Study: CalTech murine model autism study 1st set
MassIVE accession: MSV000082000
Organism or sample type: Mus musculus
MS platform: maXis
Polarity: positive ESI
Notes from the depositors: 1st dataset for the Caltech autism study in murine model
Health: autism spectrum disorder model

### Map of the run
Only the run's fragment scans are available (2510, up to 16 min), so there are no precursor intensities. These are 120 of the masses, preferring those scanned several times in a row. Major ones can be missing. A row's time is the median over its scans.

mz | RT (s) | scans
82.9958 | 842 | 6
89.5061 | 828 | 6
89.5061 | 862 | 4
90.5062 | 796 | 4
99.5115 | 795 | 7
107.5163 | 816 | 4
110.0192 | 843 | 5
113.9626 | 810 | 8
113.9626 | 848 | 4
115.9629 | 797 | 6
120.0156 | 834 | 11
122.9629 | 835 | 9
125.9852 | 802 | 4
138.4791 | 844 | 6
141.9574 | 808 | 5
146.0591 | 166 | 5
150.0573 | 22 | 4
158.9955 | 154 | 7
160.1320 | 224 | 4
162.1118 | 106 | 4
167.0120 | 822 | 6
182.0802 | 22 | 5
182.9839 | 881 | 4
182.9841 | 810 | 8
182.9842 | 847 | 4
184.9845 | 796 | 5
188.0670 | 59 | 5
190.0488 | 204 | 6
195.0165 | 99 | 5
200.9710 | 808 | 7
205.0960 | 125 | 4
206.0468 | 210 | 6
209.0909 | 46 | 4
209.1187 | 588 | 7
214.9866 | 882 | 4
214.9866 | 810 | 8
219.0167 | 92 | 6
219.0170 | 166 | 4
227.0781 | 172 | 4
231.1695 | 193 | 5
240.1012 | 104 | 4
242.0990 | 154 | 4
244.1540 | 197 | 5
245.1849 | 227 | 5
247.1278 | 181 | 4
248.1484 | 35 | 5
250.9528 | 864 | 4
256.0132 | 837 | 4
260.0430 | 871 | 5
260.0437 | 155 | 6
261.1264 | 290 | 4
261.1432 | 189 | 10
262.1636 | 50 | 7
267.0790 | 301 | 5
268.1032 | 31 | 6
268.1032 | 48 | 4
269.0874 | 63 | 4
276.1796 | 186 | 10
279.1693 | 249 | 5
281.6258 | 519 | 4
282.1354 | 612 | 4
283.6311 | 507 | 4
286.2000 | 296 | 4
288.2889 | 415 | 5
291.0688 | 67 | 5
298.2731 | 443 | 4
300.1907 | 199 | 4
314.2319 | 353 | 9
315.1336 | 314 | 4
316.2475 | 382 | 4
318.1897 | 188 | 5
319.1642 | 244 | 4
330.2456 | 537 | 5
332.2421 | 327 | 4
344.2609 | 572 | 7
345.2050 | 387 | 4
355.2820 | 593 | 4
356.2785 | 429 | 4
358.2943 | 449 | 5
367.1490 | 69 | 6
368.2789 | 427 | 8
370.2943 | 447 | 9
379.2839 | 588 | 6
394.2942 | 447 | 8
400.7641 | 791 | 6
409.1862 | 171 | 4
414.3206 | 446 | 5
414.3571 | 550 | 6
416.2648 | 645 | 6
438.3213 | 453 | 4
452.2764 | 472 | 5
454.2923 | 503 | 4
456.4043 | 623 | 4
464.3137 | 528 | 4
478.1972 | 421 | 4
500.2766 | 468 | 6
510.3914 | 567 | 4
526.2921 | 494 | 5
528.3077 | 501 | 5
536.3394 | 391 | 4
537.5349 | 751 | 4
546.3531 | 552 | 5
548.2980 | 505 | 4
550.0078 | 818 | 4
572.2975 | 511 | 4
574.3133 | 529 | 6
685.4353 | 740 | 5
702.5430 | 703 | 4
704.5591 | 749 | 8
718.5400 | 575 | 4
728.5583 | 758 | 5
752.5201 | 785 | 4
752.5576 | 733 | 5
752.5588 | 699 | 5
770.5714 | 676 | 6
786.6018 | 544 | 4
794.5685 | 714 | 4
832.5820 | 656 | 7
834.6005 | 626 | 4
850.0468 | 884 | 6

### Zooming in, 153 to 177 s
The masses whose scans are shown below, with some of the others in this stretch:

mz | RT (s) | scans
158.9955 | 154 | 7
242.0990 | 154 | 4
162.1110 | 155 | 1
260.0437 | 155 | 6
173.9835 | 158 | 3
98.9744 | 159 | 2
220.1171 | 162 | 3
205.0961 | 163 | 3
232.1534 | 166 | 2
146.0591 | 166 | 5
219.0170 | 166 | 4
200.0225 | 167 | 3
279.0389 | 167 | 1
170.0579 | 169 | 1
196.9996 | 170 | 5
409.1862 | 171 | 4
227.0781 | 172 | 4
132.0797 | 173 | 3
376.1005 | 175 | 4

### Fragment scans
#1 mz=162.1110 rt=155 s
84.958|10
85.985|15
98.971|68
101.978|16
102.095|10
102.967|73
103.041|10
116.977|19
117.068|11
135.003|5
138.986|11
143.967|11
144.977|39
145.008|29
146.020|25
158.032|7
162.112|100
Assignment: Reads as inorganic or metal-containing ion. This scan alone may not settle the call. Confidence 0.64.

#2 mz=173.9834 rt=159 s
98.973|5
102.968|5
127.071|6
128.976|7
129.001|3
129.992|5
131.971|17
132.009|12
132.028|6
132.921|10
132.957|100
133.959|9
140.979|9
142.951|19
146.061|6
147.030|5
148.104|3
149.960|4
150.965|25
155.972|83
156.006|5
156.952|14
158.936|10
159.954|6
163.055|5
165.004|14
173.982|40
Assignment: Reads as inorganic or metal-containing ion. Confidence 0.80.

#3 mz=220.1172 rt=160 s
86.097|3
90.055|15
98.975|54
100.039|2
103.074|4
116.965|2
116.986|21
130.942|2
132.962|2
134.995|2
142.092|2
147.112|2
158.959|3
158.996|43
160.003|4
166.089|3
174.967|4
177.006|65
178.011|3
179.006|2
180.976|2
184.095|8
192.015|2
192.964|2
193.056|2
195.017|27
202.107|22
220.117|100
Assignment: Ion formula C9H18NO5+; adduct and structure open. Some main peaks are unassigned, so the spectrum may be mixed.

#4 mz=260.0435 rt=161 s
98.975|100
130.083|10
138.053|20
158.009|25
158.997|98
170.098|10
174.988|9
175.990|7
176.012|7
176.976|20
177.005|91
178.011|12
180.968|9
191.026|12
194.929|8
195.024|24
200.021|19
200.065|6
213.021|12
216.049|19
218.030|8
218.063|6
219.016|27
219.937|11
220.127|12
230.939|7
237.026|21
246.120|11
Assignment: Likely calcium adduct ion: CaC8H14NO6+. This scan alone may not settle the call. Confidence 0.78.

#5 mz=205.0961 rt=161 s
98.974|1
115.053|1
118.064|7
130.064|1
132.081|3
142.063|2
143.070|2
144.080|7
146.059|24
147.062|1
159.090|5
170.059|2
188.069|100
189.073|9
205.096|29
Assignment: [M+H]+, C11H12N2O2, NC(Cc1c[nH]c2ccccc12)C(=O)O, Tryptophan [level 2] Could also be O=C(O)CNCc1c[nH]c2ccccc12. Belongs to Indoles and derivatives.
Peaks: 205.096 C11H13N2O2+ precursor | 188.069 C11H10NO2+ | 170.059 C11H8NO+ | 159.090 C10H11N2+ | 146.059 C9H8NO+ | 144.080 C10H10N+ | 132.081 C9H10N+ | 118.064 C8H8N+

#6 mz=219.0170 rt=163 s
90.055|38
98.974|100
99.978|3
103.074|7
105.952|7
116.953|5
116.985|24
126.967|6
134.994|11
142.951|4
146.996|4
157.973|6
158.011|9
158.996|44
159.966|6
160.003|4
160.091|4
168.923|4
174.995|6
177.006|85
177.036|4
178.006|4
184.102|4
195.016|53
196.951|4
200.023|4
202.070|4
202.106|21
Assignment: Reads as metal adduct ion. Confidence 0.79.

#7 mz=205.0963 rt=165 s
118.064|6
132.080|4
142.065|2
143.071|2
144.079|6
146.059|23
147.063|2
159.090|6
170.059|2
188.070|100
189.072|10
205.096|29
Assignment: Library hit: Tryptophan; C11H12N2O2; [M+H]+; NC(Cc1c[nH]c2ccccc12)C(=O)O. Could also be O=C(O)CNCc1c[nH]c2ccccc12. (Organoheterocyclic compounds / Indoles and derivatives).
Peaks: 205.096 C11H13N2O2+ precursor | 188.070 C11H10NO2+ | 170.059 C11H8NO+ | 159.090 C10H11N2+ | 146.059 C9H8NO+ | 144.079 C10H10N+ | 132.080 C9H10N+ | 118.064 C8H8N+

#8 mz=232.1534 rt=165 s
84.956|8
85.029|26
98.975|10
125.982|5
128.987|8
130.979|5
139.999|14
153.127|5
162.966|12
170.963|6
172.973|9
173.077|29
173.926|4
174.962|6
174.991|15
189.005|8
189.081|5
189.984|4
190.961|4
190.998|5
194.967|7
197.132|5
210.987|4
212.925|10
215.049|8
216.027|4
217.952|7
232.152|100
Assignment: Best ion formula, uncertain: C11H22NO4+.

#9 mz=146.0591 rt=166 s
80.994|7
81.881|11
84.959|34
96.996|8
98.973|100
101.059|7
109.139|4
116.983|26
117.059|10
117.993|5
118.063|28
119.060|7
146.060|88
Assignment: Ion formula C9H8NO+; adduct and structure open. This scan alone may not settle the call. Some main peaks are unassigned, so the spectrum may be mixed.

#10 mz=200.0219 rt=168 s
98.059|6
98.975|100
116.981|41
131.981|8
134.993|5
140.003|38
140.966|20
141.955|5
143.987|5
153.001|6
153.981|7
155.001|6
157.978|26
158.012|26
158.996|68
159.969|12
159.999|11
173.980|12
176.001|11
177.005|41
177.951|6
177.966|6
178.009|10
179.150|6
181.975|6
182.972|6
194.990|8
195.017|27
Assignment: Likely calcium adduct ion: CaC6H10NO4+. Confidence 0.97.

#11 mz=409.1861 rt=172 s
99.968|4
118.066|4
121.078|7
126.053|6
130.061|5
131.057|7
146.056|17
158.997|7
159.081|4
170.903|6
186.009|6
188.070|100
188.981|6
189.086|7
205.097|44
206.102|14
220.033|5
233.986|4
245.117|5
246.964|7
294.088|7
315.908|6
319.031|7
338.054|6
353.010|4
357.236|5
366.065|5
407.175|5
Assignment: C22H25N4O4+; most likely C22H24N4O4 as [M+H]+. No structure assigned. Confidence 0.95.
Peaks: 245.117 C15H17O3+ | 220.033 C9H6N3O4+ | 205.097 C11H13N2O2+ | 189.086 C7H13N2O4+ | 188.070 C11H10NO2+ | 159.081 C11H11O+ | 146.056 C4H8N3O3+ | 130.061 C4H8N3O2+

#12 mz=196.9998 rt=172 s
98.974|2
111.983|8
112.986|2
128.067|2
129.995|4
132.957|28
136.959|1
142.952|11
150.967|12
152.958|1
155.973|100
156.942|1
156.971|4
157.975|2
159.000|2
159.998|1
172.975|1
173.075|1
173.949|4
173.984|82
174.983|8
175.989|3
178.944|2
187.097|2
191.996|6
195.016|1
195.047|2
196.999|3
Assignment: Reads as inorganic or metal-containing ion. Confidence 0.80.

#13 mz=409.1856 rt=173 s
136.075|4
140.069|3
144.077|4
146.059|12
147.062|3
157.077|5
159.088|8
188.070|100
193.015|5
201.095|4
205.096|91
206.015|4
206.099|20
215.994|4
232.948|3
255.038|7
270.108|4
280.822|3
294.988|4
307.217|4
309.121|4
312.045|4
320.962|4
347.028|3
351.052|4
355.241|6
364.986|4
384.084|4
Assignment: Ion formula C22H25N4O4+; adduct and structure open. Confidence 0.99. Class: Indoles and derivatives.
Peaks: 309.121 C18H17N2O3+ | 255.038 C13H7N2O4+ | 205.096 C11H13N2O2+ | 188.070 C11H10NO2+ | 146.059 C9H8NO+ | 144.077 C5H10N3O2+ | 136.075 C8H10NO+

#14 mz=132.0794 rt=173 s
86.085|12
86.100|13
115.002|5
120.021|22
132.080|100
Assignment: Best ion formula, uncertain: C9H10N+. This scan alone may not settle the call.

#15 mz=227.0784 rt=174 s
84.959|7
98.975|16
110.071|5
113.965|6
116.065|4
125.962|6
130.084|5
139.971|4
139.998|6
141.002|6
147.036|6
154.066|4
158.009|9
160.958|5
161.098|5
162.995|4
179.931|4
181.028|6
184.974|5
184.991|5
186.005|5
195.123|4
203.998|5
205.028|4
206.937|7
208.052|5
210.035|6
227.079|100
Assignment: Ion formula C11H12N2NaO2+; adduct and structure open. This ion alone may not settle the call.

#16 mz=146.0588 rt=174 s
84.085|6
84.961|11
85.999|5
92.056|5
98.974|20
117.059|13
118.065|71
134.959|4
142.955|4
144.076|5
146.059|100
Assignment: Best ion formula, uncertain: C9H8NO+. This scan alone may not settle the call. Confidence 0.79.
Peaks: 146.059 C9H8NO+ precursor | 118.065 C8H8N+

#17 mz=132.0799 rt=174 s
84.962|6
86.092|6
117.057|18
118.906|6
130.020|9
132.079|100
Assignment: Ion formula C9H10N+; adduct and structure open.

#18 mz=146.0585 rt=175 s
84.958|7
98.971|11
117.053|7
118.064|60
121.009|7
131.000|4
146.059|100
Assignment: Best ion formula, uncertain: C9H8NO+. This scan alone may not settle the call. Confidence 0.67.
Peaks: 146.059 C9H8NO+ precursor | 118.064 C8H8N+

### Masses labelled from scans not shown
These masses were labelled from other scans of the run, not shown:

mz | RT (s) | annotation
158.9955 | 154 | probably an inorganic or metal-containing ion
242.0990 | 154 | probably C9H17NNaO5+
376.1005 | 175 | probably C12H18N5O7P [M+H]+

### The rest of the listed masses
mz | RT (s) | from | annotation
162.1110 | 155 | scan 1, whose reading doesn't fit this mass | unassigned
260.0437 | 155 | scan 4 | probably a calcium adduct ion
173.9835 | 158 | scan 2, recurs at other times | probably an inorganic or metal-containing ion (perhaps background, or a peak's tail)
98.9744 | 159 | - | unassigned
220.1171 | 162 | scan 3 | probably C9H18NO5+ (the spectrum may be mixed)
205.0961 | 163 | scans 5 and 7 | putatively Tryptophan or an isomer, C11H12N2O2 [M+H]+
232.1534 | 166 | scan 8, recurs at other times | tentatively C11H22NO4+ (perhaps background, or a peak's tail)
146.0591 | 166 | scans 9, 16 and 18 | probably C9H8NO+ (the spectrum may be mixed)
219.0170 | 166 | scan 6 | probably a metal adduct ion
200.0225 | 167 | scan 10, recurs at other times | probably a calcium adduct ion (perhaps background, or a peak's tail)
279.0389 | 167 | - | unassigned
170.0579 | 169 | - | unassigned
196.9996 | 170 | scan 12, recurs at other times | probably an inorganic or metal-containing ion (perhaps background, or a peak's tail)
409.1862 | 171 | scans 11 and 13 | probably C22H24N4O4 [M+H]+
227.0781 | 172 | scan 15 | probably C11H12N2NaO2+
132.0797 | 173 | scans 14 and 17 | tentatively C9H10N+